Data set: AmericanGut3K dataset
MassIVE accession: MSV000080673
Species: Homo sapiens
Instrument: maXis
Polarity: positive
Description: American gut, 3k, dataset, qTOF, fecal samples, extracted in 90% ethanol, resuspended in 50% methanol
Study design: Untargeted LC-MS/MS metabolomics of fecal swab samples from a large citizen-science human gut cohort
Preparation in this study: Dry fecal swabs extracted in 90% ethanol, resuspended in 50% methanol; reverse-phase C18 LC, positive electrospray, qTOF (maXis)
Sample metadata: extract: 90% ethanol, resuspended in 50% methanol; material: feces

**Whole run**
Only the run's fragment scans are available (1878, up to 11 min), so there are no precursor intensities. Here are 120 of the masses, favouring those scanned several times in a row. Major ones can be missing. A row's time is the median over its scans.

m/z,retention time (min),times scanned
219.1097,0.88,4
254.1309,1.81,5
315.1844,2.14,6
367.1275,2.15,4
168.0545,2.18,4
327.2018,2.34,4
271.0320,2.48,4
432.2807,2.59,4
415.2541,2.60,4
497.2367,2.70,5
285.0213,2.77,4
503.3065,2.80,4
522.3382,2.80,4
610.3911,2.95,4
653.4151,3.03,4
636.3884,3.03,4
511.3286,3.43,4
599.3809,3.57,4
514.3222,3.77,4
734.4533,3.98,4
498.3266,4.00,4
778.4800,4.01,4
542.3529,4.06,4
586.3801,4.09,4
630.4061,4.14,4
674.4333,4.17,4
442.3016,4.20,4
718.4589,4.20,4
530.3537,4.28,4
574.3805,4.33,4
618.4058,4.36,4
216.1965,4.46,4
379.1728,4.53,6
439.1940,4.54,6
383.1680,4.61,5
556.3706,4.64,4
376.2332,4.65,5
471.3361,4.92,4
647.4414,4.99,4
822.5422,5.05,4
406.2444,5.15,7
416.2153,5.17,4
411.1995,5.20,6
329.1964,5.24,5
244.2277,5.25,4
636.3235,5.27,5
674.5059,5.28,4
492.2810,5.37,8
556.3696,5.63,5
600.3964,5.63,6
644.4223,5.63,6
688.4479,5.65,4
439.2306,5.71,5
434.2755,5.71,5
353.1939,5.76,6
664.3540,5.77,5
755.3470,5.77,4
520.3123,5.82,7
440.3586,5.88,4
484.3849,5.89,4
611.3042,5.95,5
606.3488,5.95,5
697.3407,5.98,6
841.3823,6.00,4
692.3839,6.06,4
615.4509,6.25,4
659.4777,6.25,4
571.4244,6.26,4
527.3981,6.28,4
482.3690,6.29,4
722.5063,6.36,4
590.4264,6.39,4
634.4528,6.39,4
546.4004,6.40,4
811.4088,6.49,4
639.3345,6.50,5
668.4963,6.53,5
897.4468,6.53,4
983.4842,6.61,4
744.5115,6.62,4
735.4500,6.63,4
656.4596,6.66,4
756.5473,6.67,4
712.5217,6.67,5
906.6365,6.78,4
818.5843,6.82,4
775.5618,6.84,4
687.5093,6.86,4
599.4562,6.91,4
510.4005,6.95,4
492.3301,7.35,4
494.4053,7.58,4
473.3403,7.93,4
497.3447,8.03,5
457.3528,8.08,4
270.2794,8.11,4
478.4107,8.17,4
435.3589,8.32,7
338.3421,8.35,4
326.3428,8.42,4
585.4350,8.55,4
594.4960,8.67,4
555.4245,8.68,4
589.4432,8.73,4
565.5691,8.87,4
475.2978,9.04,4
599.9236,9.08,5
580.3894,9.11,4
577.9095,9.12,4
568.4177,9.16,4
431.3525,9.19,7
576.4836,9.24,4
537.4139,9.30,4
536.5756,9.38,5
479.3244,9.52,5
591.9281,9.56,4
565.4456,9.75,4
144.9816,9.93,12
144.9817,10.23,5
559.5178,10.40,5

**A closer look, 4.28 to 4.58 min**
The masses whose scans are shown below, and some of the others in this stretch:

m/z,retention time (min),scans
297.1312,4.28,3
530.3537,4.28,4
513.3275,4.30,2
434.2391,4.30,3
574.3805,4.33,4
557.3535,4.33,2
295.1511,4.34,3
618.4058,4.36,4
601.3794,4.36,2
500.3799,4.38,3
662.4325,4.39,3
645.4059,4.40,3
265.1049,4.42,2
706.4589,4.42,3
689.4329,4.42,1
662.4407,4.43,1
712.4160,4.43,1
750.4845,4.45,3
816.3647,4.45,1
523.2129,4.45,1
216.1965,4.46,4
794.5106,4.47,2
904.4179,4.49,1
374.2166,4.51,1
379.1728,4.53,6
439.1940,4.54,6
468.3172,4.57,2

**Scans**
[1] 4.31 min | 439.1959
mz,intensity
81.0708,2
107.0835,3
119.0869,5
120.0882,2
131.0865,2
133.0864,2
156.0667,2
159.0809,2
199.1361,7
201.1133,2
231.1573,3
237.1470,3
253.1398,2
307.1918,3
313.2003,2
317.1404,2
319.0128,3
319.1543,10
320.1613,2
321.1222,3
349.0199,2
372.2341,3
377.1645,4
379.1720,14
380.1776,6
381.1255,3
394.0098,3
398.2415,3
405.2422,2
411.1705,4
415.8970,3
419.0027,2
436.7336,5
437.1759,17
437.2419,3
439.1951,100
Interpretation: Best ion formula, uncertain: C20H32NaO9+. A better scan would help confirm this.

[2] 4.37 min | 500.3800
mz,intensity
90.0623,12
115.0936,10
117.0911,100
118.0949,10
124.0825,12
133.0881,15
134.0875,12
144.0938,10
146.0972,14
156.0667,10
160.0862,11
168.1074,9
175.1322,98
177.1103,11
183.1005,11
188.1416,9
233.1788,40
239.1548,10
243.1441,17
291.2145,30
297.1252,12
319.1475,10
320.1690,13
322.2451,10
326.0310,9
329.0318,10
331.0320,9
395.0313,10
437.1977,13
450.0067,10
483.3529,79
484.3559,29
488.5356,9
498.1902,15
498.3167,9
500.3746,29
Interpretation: Tentatively PPG (8), CC(O)COC(C)COC(C)COC(C)COC(C)COC(C)COC(C)COC(C)CO (C24H50O9, [M+NH4]+).

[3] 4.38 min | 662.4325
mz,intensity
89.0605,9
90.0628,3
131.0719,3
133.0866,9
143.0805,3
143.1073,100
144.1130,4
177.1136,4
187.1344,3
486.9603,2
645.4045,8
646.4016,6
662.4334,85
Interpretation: Tentatively CCCCCC(=O)OCCOCCOCCOCCOCCOCCOCCOCCOCCOCCOCCOCCO (C30H60O14, [M+NH4]+). Likely class: Fatty Acyls.
Peak formulas, by exact mass:
- 89.0605 C4H9O2+
- 143.1073 C8H15O2+
- 645.4045 C30H61O14+ loss of NH3
- 646.4016 C29H60NO14+ loss of CH4
- 662.4334 C30H64NO14+ (precursor)
Structure candidates for C30H60O14 [M+NH4]+, most likely first:
- CCCCCC(=O)OCCOCCOCCOCCOCCOCCOCCOCCOCCOCCOCCOCCO: 0.68
- not listed: 0.32

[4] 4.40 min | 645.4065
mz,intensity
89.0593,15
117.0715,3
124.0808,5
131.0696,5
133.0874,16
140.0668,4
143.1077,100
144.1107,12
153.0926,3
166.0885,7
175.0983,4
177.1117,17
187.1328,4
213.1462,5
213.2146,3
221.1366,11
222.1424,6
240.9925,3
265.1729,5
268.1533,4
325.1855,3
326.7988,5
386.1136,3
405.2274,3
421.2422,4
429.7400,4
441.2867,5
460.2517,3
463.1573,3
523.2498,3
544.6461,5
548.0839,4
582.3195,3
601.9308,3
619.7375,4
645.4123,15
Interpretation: Comes out with scan 3, and together they fit one molecule, C30H60O14, as [M+NH4]+ there and [M+H]+ here. That would make the ion C30H61O14+.

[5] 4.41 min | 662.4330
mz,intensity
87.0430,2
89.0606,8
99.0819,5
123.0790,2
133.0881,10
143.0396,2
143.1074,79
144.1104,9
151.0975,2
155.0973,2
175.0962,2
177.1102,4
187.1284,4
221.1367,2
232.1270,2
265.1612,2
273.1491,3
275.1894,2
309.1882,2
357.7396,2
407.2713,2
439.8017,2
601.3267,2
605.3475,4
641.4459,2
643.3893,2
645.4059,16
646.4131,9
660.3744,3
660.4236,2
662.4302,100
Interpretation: Composition C30H64NO14+; not identified further. A better scan would help confirm this.
Peak formulas, by exact mass:
- 143.1074 C8H15O2+
- 645.4059 C30H61O14+ loss of NH3
- 662.4302 C30H64NO14+ (precursor)

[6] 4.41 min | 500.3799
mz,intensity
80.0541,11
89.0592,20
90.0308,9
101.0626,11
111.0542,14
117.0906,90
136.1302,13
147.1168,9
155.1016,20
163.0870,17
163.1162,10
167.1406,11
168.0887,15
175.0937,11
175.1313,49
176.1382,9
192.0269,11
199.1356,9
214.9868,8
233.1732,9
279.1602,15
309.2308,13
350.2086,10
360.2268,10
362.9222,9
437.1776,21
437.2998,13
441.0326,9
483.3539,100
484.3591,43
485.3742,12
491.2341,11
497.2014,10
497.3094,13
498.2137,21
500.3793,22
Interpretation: [M+NH4]+ of C24H50O9; a weak lead is PPG (8), CC(O)COC(C)COC(C)COC(C)COC(C)COC(C)COC(C)COC(C)CO or something close to it.

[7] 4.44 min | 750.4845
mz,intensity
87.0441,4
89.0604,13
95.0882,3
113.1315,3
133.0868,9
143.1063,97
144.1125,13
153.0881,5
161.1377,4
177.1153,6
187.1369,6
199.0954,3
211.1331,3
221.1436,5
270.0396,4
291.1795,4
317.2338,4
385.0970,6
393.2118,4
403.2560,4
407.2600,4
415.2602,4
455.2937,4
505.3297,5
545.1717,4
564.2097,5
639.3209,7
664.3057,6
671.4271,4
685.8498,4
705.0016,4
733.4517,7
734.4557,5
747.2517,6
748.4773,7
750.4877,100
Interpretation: Likely formula C34H68O16 ([M+NH4]+, ion C34H72NO16+). A better scan would help confirm this.
Peak formulas, by exact mass:
- 89.0604 C4H9O2+
- 143.1063 C8H15O2+
- 385.0970 C13H21O13+
- 393.2118 C18H33O9+
- 733.4517 C34H69O16+ loss of NH3
- 734.4557 C33H68NO16+ loss of CH4
- 750.4877 C34H72NO16+ (precursor)
Structure candidates for C34H68O16 [M+NH4]+, most likely first:
- CCCCCC(=O)OCCOCCOCCOCCOCCOCCOCCOCCOCCOCCOCCOCCOCCOCCO (in silico): 0.16
- not listed: 0.84

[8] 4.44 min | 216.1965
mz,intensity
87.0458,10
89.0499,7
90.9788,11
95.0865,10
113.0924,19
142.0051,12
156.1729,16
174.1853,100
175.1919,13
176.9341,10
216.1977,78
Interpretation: Losses from the precursor: C2H2O to 174.1853. Fragments with one fitting formula: 174.1853 C10H24NO+.

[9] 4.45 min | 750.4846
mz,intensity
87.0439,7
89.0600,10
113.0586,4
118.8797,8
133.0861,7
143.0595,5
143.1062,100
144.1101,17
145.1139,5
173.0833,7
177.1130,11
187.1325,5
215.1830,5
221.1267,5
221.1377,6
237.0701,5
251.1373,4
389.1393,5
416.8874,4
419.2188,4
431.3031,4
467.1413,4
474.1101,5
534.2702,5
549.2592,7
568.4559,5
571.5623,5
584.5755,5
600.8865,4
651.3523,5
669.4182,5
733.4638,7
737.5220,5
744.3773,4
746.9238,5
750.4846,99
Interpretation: Likely formula C34H68O16 ([M+NH4]+, ion C34H72NO16+). A better scan would help confirm this.
Peak formulas, by exact mass:
- 87.0439 C4H7O2+
- 89.0600 C4H9O2+
- 143.1062 C8H15O2+
- 187.1325 C10H19O3+
- 221.1377 C10H21O5+
- 568.4559 C33H62NO6+
- 750.4846 C34H72NO16+ (precursor)
Structure candidates for C34H68O16 [M+NH4]+, most likely first:
- CCCCCC(=O)OCCOCCOCCOCCOCCOCCOCCOCCOCCOCCOCCOCCOCCOCCO (in silico): 0.14
- not listed: 0.86

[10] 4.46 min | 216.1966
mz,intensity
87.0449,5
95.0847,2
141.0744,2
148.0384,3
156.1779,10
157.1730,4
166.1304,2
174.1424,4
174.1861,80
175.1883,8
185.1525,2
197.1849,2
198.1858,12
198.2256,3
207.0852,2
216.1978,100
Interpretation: Losses from the precursor: H2O to 198.1858, C2H2O to 174.1861. Fragments with one fitting formula: 87.0449 C4H7O2+.

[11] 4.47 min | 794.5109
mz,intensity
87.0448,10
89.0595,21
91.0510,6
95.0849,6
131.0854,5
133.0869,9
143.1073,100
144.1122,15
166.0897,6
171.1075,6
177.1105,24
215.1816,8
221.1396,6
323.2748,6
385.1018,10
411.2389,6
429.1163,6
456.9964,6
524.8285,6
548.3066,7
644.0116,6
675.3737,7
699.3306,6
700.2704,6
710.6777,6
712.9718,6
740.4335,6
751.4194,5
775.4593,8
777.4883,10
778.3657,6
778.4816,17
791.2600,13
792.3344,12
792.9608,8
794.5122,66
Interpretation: Best ion formula, uncertain: C36H76NO17+.
Peak formulas, by exact mass:
- 87.0448 C4H7O2+
- 89.0595 C4H9O2+
- 95.0849 C7H11+
- 131.0854 C10H11+
- 143.1073 C8H15O2+
- 778.4816 C35H72NO17+ loss of CH4
- 794.5122 C36H76NO17+ (precursor)
Structure candidates for C36H72O17 [M+NH4]+, most likely first:
- CCC(C)(C)C(=O)OCCOCCOCCOCCOCCOCCOCCOCCOCCOCCOCCOCCOCCOCCOCCO: 0.15
- not listed: 0.85

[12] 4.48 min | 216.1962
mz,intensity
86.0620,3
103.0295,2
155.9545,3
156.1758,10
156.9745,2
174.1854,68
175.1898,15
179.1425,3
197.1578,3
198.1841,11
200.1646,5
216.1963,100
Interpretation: Likely formula C12H25NO2 ([M+H]+, ion C12H26NO2+). A better scan would help confirm this.
Peak formulas, by exact mass:
- 174.1854 C10H24NO+ loss of C2H2O
- 198.1841 C12H24NO+ loss of H2O
- 200.1646 C11H22NO2+ loss of CH4
- 216.1963 C12H26NO2+ (precursor)
Structure candidates for C12H25NO2 [M+H]+, most likely first:
- CC(=O)NCCCCCCCCCCO (in silico): 0.09
- CCCCCCCCN(CCO)C(C)=O (in silico): 0.05
- not listed: 0.86

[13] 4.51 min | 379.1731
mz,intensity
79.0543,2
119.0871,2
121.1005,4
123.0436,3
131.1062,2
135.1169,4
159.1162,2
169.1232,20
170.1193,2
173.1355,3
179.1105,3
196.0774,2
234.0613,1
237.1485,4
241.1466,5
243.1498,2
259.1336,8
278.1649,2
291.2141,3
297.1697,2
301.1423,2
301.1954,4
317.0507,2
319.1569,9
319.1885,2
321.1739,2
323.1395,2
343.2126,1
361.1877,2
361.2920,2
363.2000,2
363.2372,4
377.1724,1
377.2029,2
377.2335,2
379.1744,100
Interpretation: Best ion formula, uncertain: C20H27O7+. A better scan would help confirm this.

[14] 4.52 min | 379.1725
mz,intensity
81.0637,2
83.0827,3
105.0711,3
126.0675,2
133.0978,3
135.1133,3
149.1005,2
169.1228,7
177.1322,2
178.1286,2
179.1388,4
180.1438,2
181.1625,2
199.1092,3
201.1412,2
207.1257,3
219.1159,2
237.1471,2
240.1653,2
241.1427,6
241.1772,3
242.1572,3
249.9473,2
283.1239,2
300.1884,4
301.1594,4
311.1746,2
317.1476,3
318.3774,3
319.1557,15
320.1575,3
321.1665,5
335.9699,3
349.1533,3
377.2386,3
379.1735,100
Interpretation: Best ion formula, uncertain: C18H28NaO7+.

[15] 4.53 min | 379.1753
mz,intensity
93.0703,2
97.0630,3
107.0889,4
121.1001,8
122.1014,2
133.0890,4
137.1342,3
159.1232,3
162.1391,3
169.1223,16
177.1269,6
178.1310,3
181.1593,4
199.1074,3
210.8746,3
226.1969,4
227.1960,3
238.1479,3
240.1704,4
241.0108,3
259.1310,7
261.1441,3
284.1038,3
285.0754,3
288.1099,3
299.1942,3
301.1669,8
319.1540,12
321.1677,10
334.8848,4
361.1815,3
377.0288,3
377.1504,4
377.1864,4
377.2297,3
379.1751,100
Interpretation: Best ion formula, uncertain: C20H27O7+.

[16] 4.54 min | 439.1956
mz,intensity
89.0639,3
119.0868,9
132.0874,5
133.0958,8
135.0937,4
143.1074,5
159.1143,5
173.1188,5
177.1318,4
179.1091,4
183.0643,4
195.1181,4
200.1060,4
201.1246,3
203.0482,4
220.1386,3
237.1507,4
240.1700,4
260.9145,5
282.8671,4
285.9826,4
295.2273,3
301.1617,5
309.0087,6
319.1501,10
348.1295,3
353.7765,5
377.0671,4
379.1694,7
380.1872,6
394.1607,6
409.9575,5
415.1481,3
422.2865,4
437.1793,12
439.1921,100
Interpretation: Best ion formula, uncertain: C20H32NaO9+. A better scan would help confirm this.

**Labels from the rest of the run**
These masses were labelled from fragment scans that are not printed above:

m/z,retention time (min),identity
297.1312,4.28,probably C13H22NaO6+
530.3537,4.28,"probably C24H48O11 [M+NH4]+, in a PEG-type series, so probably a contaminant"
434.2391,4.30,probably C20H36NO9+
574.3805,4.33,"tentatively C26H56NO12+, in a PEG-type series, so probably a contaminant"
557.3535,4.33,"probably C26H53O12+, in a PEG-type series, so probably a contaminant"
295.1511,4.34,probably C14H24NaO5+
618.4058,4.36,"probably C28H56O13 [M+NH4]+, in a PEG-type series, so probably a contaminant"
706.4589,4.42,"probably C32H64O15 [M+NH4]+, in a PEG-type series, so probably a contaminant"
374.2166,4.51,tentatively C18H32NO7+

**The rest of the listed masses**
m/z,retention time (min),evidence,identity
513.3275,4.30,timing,"probably [M+H]+ of the molecule that gives 530.3537 (C24H48O11), in a PEG-type series, so probably a contaminant"
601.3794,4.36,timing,"probably [M+H]+ of the molecule that gives 618.4058 (C28H56O13), in a PEG-type series, so probably a contaminant"
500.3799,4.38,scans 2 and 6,"tentatively PPG (8), C24H50O9 [M+NH4]+, usually a lab contaminant"
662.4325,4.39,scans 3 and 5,"tentatively CCCCCC(=O)OCCOCCOCCOCCOCCOCCOCCOCCOCCOCCOCCOCCO, C30H60O14 [M+NH4]+, usually a lab contaminant"
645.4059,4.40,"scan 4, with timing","probably [M+H]+ of the molecule that gives 662.4325 (C30H60O14), usually a lab contaminant"
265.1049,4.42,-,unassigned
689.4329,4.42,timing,"probably [M+H]+ of the molecule that gives 706.4589 (C32H64O15), in a PEG-type series, so probably a contaminant"
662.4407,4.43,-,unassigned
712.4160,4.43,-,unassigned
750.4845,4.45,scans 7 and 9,"probably C34H68O16 [M+NH4]+, in a PEG-type series, so probably a contaminant"
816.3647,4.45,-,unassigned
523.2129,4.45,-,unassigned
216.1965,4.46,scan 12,probably C12H25NO2 [M+H]+
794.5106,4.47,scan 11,"tentatively C36H76NO17+, in a PEG-type series, so probably a contaminant"
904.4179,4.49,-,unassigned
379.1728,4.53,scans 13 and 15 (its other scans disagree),tentatively C20H27O7+
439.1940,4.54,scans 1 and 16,tentatively C20H32NaO9+
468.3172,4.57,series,"likely an ethoxylated polymer, in a series with steps of C2H4O"

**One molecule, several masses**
- At 4.28 min, 2 masses probably come from one molecule, C24H48O11, in a PEG-type series, so probably a contaminant: 530.3537 [M+NH4]+ and 513.3275 [M+H]+.
- At 4.36 min, 2 masses probably come from one molecule, C28H56O13, in a PEG-type series, so probably a contaminant: 618.4058 [M+NH4]+ and 601.3794 [M+H]+.
- At 4.39 min, 2 masses probably come from one molecule, tentatively CCCCCC(=O)OCCOCCOCCOCCOCCOCCOCCOCCOCCOCCOCCOCCO (C30H60O14), usually a lab contaminant: 662.4325 [M+NH4]+ and 645.4059 [M+H]+.
- At 4.42 min, 2 masses probably come from one molecule, C32H64O15, in a PEG-type series, so probably a contaminant: 706.4589 [M+NH4]+ and 689.4329 [M+H]+.